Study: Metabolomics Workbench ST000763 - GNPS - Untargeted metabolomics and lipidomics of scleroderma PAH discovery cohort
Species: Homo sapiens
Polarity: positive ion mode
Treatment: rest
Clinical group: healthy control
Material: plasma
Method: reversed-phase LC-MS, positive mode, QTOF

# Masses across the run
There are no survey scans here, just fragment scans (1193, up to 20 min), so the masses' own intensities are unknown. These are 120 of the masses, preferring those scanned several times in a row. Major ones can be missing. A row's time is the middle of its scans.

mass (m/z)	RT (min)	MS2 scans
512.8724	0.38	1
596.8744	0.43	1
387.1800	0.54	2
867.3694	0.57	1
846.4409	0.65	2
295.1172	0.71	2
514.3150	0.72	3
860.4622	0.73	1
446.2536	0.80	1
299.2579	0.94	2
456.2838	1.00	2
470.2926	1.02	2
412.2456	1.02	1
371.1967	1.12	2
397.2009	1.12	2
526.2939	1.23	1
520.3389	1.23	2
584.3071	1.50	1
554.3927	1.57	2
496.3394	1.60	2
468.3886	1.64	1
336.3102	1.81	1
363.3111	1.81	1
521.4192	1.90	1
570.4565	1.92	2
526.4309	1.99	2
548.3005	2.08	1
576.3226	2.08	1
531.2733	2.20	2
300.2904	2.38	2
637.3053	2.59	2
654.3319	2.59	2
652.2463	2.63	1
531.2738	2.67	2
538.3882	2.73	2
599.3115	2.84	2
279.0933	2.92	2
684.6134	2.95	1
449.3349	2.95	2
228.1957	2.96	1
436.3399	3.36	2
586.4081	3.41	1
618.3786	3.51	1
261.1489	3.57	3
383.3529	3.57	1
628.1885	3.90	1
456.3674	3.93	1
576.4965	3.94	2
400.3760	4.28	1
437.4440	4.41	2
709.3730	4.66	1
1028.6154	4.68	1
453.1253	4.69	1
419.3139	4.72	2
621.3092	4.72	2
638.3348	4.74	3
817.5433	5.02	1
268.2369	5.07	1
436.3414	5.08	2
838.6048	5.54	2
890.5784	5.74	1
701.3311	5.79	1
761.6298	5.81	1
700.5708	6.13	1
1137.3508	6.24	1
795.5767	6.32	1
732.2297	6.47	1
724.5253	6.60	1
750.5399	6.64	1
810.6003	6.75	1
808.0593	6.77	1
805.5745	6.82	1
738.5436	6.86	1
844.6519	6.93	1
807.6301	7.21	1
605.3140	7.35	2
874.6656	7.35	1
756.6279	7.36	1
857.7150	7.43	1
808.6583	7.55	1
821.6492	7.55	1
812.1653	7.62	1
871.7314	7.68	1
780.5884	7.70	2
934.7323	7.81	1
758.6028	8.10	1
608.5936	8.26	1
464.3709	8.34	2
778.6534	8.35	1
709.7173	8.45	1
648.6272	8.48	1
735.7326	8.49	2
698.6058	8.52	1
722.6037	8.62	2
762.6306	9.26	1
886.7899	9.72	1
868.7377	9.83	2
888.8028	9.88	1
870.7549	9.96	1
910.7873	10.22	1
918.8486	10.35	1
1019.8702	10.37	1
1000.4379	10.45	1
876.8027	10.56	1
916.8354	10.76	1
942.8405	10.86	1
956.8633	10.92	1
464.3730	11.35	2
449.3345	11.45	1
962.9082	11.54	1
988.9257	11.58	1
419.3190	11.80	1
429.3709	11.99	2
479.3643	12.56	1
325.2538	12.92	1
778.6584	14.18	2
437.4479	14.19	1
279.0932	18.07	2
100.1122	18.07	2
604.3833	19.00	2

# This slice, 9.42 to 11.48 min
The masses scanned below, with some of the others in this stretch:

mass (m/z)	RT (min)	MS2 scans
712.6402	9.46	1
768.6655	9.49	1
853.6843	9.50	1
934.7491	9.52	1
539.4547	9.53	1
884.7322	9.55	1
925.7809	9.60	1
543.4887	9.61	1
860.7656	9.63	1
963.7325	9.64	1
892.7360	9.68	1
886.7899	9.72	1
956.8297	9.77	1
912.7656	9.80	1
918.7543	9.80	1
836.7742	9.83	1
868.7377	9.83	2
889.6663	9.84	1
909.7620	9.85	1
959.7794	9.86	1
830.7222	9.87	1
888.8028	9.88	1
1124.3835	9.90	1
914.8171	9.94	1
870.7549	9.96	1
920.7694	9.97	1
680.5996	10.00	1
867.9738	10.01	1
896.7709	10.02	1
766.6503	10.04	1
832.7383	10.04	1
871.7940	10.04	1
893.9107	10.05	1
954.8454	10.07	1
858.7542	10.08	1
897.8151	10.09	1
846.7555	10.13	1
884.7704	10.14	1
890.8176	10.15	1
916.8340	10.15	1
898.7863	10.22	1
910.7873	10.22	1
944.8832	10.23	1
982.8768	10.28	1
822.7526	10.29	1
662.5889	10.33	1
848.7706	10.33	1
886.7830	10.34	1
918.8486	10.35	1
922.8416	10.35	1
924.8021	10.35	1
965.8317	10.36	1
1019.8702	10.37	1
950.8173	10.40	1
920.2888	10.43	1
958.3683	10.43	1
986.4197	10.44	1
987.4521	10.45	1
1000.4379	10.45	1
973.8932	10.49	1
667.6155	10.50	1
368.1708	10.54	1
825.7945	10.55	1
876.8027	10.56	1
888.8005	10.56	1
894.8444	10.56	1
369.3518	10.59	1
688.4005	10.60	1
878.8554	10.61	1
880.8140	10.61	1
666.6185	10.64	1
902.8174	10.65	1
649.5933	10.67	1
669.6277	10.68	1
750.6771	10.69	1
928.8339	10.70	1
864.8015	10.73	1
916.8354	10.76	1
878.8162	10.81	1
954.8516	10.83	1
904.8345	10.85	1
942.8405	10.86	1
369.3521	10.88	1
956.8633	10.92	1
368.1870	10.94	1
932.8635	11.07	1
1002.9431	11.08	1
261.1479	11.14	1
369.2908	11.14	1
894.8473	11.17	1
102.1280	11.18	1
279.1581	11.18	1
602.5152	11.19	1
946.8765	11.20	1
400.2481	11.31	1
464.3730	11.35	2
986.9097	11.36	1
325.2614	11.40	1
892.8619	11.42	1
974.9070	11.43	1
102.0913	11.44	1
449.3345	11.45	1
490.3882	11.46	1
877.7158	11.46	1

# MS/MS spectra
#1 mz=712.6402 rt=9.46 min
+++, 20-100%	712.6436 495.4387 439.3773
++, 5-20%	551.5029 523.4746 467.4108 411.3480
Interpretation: Best ion formula, uncertain: C43H86NO6+.
Peak assignments: 411.3480 = C25H47O4+; 439.3773 = C27H51O4+; 467.4108 = C29H55O4+; 495.4387 = C31H59O4+; 523.4746 = C33H63O4+ (loss of C10H23NO2); 551.5029 = C35H67O4+ (loss of C8H19NO2); 712.6436 = C43H86NO6+ (precursor)

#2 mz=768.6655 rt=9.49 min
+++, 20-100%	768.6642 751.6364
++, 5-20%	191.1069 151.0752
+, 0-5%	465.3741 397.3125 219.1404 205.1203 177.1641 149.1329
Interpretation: C53H86NO2+; most likely C53H82O2 as [M+NH4]+. No structure assigned.
Peak assignments: 149.1329 = C11H17+; 151.0752 = C9H11O2+; 177.1641 = C13H21+; 191.1069 = C12H15O2+; 397.3125 = C27H41O2+; 465.3741 = C32H49O2+; 751.6364 = C53H83O2+ (loss of NH3); 768.6642 = C53H86NO2+ (precursor)

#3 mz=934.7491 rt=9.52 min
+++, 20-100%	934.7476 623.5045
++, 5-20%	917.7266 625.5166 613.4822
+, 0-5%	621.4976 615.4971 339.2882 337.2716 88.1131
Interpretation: C59H100NO7+; most likely C59H96O7 as [M+NH4]+. No structure assigned. Likely class: Glycerolipids.
Peak assignments: 337.2716 = C21H37O3+; 339.2882 = C21H39O3+; 613.4822 = C39H65O5+; 623.5045 = C41H67O4+; 625.5166 = C41H69O4+; 917.7266 = C59H97O7+ (loss of NH3); 934.7476 = C59H100NO7+ (precursor)

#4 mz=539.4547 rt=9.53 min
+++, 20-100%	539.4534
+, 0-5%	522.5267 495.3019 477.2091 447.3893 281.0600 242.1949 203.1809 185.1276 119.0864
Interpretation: Fragments with one fitting formula: 119.0864 C9H11+. Formula: undetermined. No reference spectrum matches.

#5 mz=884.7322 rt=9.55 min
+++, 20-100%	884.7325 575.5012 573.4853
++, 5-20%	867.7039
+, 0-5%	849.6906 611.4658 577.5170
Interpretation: Best ion formula, uncertain: C55H98NO7+.
Peak assignments: 573.4853 = C37H65O4+; 575.5012 = C37H67O4+; 577.5170 = C37H69O4+; 611.4658 = C39H63O5+; 849.6906 = C55H93O6+ (loss of H2O + NH3); 867.7039 = C55H95O7+ (loss of NH3); 884.7325 = C55H98NO7+ (precursor)

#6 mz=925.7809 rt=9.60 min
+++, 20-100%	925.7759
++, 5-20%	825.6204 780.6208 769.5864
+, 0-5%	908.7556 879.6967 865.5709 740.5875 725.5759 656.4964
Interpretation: Losses from the precursor: NH3 to 908.7556. Formula: undetermined. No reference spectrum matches.

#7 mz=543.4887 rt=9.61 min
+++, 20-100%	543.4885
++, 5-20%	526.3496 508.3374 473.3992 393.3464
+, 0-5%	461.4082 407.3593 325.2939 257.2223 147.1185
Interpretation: Best ion formula, uncertain: C40H63+. A better scan would help confirm this.

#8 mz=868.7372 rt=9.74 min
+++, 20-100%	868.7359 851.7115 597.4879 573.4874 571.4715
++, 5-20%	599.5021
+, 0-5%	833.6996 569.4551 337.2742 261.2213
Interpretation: Lipid: TG 52:6 (C55H94O6, [M+NH4]+).
Peak assignments: 261.2213 = C18H29O+; 571.4715 = C37H63O4+; 573.4874 = C37H65O4+; 597.4879 = C39H65O4+; 599.5021 = C39H67O4+; 833.6996 = C55H93O5+ (loss of H2O + NH3); 851.7115 = C55H95O6+ (loss of NH3); 868.7359 = C55H98NO6+ (precursor)

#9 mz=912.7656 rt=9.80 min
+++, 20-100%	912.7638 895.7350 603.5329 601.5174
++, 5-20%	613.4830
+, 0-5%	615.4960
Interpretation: Best ion formula, uncertain: C57H102NO7+.
Peak assignments: 601.5174 = C39H69O4+; 603.5329 = C39H71O4+; 613.4830 = C39H65O5+; 895.7350 = C57H99O7+ (loss of NH3); 912.7638 = C57H102NO7+ (precursor)

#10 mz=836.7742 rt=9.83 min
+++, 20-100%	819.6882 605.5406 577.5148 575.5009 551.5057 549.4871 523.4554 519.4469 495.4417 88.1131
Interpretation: Best ion formula, uncertain: C52H102NO6+.
Peak assignments: 495.4417 = C31H59O4+; 549.4871 = C35H65O4+; 551.5057 = C35H67O4+; 577.5148 = C37H69O4+

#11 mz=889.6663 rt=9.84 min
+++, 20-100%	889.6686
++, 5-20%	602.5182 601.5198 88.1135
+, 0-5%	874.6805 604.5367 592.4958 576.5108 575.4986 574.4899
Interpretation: Appears at about the same time as scan 8, and together they fit one molecule, C55H94O6, as [M+NH4]+ there and [M+K]+ here. That would make the ion C55H94KO6+.
Peak assignments: 575.4986 = C39H68K+; 601.5198 = C39H69O4+; 889.6686 = C55H94KO6+ (precursor)

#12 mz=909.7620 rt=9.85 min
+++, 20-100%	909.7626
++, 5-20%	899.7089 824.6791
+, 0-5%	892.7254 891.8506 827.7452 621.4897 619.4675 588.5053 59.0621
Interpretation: Best ion formula, uncertain: C57H101N2O6+. This ion alone may not settle the call.
Peak assignments: 619.4675 = C36H63N2O6+; 621.4897 = C41H65O4+; 824.6791 = C52H90NO6+ (loss of C5H11N); 909.7626 = C57H101N2O6+ (precursor)

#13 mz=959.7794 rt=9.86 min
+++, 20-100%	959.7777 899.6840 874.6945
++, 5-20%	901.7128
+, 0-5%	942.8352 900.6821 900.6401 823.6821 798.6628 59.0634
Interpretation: Best ion formula, uncertain: C61H103N2O6+. This ion alone may not settle the call.
Peak assignments: 798.6628 = C50H88NO6+ (loss of C11H15N); 823.6821 = C53H91O6+ (loss of C8H12N2); 874.6945 = C56H92NO6+ (loss of C5H11N); 959.7777 = C61H103N2O6+ (precursor)

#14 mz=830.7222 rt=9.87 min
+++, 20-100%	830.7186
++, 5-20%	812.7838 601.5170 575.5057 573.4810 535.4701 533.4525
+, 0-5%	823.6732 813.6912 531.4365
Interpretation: Composition C52H96NO6+; not identified further. Likely class: Glycerolipids.
Peak assignments: 533.4525 = C34H61O4+; 535.4701 = C34H63O4+; 575.5057 = C37H67O4+; 601.5170 = C39H69O4+; 813.6912 = C52H93O6+ (loss of NH3); 830.7186 = C52H96NO6+ (precursor)

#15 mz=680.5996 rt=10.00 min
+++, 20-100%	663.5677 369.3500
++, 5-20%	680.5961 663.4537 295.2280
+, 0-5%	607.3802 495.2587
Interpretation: C45H78NO3+; most likely C45H74O3 as [M+NH4]+. No structure assigned.
Chance of each structure for C45H74O3 [M+NH4]+: CCCCCc1oc(CCCCCCC(=O)OC2CCC3(C)C(=CCC4C3CCC3(C)C(C(C)CCCC(C)C)CCC43)C2)c(C)c1C: 14%; CCCc1oc(CCCCCCCCC(=O)OC2CCC3(C)C(=CCC4C3CCC3(C)C(C(C)CCCC(C)C)CCC43)C2)c(C)c1C: 10%; something else: 76%
Peak assignments: 295.2280 = C18H31O3+; 369.3500 = C27H45+; 663.5677 = C45H75O3+ (loss of NH3); 680.5961 = C45H78NO3+ (precursor)

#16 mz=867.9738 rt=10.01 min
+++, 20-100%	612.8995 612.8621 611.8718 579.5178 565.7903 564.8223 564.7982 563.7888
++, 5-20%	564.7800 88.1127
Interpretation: Fragments with one fitting formula: 88.1127 C5H14N+. Formula: undetermined. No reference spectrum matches.

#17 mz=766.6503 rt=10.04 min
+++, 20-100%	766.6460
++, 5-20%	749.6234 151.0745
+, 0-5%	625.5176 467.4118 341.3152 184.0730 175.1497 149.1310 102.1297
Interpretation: Losses from the precursor: NH3 to 749.6234. Formula: undetermined. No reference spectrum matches.

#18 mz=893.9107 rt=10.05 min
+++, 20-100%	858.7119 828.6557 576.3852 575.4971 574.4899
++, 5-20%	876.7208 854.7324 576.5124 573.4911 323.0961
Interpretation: Formula: undetermined. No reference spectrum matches.

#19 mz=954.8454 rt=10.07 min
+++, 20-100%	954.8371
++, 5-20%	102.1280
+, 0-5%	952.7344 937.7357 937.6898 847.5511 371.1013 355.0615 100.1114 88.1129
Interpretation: Fragments with one fitting formula: 102.1280 C6H16N+, 100.1114 C6H14N+, 88.1129 C5H14N+. Formula: undetermined. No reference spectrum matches.

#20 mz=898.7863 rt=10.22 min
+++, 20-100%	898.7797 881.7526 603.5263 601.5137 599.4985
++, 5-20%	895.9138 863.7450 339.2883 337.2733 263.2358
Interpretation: Composition C57H104NO6+; not identified further.

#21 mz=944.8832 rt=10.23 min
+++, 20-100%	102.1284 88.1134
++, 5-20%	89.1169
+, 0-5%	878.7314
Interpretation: Fragments with one fitting formula: 102.1284 C6H16N+, 88.1134 C5H14N+. Formula: undetermined. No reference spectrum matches.

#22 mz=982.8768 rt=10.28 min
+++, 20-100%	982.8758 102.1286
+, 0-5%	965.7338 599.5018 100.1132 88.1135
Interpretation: Best ion formula, uncertain: C63H116NO6+. A better scan would help confirm this.

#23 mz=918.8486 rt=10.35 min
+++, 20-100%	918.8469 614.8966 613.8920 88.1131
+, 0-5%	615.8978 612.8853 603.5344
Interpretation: Best ion formula, uncertain: C58H112NO6+.

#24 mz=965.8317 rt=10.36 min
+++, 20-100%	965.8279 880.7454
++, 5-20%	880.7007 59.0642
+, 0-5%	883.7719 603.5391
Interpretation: Best ion formula, uncertain: C61H109N2O6+. This ion alone may not settle the call.
Peak assignments: 880.7454 = C56H98NO6+ (loss of C5H11N); 965.8279 = C61H109N2O6+ (precursor)

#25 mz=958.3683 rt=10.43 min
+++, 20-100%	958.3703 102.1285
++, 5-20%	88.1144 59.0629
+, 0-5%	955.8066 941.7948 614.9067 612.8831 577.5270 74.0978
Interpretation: Fragments with one fitting formula: 102.1285 C6H16N+, 74.0978 C4H12N+. Formula: undetermined. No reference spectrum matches.

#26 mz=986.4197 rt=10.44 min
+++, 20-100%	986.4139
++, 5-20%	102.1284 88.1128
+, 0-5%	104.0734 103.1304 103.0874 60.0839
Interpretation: Fragments with one fitting formula: 102.1284 C6H16N+, 88.1128 C5H14N+. Formula: undetermined. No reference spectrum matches.

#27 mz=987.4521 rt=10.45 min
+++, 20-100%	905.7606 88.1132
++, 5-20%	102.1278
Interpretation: Fragments with one fitting formula: 102.1278 C6H16N+, 88.1132 C5H14N+. Formula: undetermined. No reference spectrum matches.

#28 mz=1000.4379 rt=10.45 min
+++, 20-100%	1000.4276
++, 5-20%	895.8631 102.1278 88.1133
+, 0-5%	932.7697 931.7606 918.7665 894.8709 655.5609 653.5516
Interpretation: Fragments with one fitting formula: 102.1278 C6H16N+, 88.1133 C5H14N+. Formula: undetermined. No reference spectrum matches.

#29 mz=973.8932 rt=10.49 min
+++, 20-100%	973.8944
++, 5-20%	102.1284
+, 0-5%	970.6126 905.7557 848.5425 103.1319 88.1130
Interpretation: Best ion formula, uncertain: C61H117N2O6+. This ion alone may not settle the call.
Peak assignments: 88.1130 = C5H14N+; 102.1284 = C6H16N+; 973.8944 = C61H117N2O6+ (precursor)

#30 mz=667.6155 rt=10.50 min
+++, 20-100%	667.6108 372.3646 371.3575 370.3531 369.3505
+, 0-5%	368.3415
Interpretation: Ranked ion formulas (unconfirmed): C44H79N2O2+, score 0.11. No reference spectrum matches.

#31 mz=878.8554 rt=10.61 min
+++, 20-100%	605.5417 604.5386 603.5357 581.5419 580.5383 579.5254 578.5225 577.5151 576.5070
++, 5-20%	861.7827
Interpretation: Best ion formula, uncertain: C56H112NO5+.

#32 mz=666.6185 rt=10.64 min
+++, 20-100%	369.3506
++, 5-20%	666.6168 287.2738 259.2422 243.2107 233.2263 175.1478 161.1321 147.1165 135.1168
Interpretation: CE 18:2, C45H76O2, [M+NH4]+; cholesteryl ester by its class-specific fragments.
Peak assignments: 135.1168 = C10H15+; 147.1165 = C11H15+; 161.1321 = C12H17+; 175.1478 = C13H19+; 233.2263 = C17H29+; 243.2107 = C18H27+; 259.2422 = C19H31+; 287.2738 = C21H35+; 369.3506 = C27H45+; 666.6168 = C45H80NO2+ (precursor)

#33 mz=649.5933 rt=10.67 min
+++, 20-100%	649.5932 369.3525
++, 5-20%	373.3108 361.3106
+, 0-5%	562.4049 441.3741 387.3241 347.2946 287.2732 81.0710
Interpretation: Elutes with scan 32, and the two masses fit one molecule, C45H76O2, as [M+NH4]+ there and [M+H]+ here. Tentatively the lipid CE 18:2 (C45H76O2, [M+H]+).
Peak assignments: 81.0710 = C6H9+; 287.2732 = C21H35+; 347.2946 = C23H39O2+; 361.3106 = C24H41O2+; 369.3525 = C27H45+; 373.3108 = C25H41O2+; 387.3241 = C26H43O2+; 441.3741 = C30H49O2+; 649.5932 = C45H77O2+ (precursor)

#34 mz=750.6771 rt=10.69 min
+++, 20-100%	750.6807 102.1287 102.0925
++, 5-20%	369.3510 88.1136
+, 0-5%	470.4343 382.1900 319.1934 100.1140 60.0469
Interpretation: Ranked ion formulas (unconfirmed): C50H88NO3+, score 0.51. Assuming C50H88NO3+: fragment formulas: 470.4343 C32H56NO+, 369.3510 C27H45+. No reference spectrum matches.

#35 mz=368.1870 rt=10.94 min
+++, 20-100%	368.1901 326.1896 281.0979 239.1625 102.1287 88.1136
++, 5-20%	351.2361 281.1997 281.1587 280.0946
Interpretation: Fragments with one fitting formula: 102.1287 C6H16N+. Formula: undetermined. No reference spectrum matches.

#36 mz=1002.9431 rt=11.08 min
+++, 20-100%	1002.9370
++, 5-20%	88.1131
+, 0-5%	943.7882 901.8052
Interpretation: Best ion formula, uncertain: C64H124NO6+.

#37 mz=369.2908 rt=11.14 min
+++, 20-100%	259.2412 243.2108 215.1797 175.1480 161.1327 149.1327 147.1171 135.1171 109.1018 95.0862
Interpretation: Fragments with one fitting formula: 161.1327 C12H17+, 149.1327 C11H17+, 147.1171 C11H15+, 135.1171 C10H15+, 109.1018 C8H13+, 95.0862 C7H11+. Ranked ion formulas (unconfirmed): C24H37N2O+, score 0.47. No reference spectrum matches.

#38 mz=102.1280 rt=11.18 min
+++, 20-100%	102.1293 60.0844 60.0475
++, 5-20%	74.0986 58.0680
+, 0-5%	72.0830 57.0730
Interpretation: Best ion formula, uncertain: C6H16N+. Some main peaks are unassigned, so the spectrum may be mixed.

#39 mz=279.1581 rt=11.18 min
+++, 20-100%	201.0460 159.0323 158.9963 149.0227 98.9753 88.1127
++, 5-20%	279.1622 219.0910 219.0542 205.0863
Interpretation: Reads as calcium adduct ion (CaC10H27N2O4+).

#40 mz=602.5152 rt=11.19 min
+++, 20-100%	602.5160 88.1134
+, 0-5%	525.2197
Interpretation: Fragments with one fitting formula: 88.1134 C5H14N+. Ranked ion formulas (unconfirmed): C38H68NO4+, score 0.32. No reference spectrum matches.

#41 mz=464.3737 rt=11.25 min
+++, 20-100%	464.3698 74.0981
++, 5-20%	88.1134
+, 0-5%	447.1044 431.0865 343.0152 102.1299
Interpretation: Composition C28H50NO4+; not identified further. A better scan would help confirm this.

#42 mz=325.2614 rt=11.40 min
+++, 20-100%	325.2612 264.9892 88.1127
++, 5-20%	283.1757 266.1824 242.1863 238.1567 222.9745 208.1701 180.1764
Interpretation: Fragments with one fitting formula: 88.1127 C5H14N+. Formula: undetermined. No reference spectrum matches.

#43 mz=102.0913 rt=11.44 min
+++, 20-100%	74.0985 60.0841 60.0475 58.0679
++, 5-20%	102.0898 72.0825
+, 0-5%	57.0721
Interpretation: Best ion formula, uncertain: C5H12NO+.

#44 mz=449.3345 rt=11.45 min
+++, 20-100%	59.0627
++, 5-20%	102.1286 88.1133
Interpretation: Fragments with one fitting formula: 102.1286 C6H16N+, 88.1133 C5H14N+. Formula: undetermined. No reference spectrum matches.

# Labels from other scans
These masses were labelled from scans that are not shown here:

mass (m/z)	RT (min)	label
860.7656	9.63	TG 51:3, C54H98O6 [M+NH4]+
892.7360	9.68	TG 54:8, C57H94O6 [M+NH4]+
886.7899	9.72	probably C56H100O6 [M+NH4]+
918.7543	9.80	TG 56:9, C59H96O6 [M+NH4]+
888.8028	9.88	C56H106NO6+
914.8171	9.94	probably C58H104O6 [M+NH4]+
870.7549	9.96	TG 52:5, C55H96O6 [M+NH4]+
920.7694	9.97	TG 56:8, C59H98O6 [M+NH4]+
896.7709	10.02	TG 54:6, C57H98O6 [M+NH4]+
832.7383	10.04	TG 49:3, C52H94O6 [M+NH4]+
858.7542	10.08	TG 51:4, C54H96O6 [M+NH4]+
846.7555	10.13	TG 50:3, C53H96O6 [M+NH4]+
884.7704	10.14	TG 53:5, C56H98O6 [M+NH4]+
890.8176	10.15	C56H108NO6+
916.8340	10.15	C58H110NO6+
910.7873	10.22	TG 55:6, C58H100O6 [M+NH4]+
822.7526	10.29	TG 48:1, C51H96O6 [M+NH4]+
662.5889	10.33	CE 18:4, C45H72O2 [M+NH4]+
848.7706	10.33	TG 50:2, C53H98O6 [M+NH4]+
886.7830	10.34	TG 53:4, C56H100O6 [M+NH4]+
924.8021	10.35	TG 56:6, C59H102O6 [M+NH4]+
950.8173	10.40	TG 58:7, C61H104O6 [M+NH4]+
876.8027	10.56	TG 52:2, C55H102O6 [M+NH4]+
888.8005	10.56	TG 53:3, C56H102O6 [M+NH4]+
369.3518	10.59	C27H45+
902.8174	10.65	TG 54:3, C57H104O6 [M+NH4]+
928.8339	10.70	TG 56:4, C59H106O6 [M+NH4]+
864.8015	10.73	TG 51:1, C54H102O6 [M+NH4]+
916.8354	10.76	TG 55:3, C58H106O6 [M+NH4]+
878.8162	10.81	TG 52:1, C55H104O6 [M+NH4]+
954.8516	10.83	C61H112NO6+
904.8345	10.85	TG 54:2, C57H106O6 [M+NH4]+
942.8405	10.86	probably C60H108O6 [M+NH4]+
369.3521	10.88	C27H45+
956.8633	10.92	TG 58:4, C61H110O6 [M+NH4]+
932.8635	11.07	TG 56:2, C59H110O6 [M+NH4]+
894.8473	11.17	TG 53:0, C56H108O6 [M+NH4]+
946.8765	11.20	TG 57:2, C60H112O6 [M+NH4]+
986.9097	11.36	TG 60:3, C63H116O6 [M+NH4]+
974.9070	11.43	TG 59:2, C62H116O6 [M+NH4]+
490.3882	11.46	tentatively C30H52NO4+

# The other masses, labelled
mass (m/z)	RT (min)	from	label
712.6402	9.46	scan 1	tentatively C43H86NO6+
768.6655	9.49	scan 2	probably C53H82O2 [M+NH4]+
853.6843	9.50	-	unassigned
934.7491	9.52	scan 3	probably C59H96O7 [M+NH4]+
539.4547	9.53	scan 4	unassigned
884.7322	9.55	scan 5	tentatively C55H98NO7+
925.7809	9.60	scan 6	unassigned
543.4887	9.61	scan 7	tentatively C40H63+
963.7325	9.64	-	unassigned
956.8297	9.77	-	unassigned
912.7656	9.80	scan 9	tentatively C57H102NO7+
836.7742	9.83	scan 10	tentatively C52H102NO6+
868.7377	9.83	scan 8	TG 52:6, C55H94O6 [M+NH4]+
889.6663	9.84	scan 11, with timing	probably [M+K]+ of the molecule that gives 868.7377 (TG 52:6)
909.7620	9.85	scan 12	tentatively C57H101N2O6+
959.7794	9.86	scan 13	tentatively C61H103N2O6+
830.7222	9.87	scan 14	C52H96NO6+
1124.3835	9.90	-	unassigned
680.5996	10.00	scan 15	probably C45H74O3 [M+NH4]+
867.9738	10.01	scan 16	unassigned
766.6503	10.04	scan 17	unassigned
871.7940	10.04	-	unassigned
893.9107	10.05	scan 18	unassigned
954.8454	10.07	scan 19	unassigned
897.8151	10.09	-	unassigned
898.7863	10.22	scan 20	probably C57H104NO6+
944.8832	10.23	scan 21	unassigned
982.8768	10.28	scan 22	tentatively C63H116NO6+
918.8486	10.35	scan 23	tentatively C58H112NO6+
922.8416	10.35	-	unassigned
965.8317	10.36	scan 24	tentatively C61H109N2O6+
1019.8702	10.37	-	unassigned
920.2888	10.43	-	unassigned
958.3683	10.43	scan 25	unassigned
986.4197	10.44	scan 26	unassigned
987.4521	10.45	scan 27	unassigned
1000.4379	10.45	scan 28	unassigned
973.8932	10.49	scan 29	tentatively C61H117N2O6+
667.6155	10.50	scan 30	unassigned
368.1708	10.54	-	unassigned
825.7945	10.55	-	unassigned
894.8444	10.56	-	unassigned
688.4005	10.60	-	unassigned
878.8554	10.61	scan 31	tentatively C56H112NO5+
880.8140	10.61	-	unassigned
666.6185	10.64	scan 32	CE 18:2, C45H76O2 [M+NH4]+
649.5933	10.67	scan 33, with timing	probably [M+H]+ of the molecule that gives 666.6185 (CE 18:2)
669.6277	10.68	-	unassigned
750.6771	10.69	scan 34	unassigned
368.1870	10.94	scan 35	unassigned
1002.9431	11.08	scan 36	tentatively C64H124NO6+
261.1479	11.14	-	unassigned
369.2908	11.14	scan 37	unassigned
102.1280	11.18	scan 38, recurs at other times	tentatively C6H16N+ (the spectrum may be mixed) (perhaps background, or a peak's tail)
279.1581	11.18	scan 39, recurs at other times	probably a calcium adduct ion (perhaps background, or a peak's tail)
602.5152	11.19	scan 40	unassigned
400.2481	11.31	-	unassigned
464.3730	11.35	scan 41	probably C28H50NO4+
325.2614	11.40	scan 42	unassigned
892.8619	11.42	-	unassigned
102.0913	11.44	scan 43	tentatively C5H12NO+
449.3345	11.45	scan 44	unassigned
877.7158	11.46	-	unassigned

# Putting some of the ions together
- At 9.83 min, 2 masses probably come from one molecule, TG 52:6 (C55H94O6): 868.7377 [M+NH4]+ and 889.6663 [M+K]+.
- At 10.64 min, 2 masses probably come from one molecule, CE 18:2 (C45H76O2): 666.6185 [M+NH4]+ and 649.5933 [M+H]+.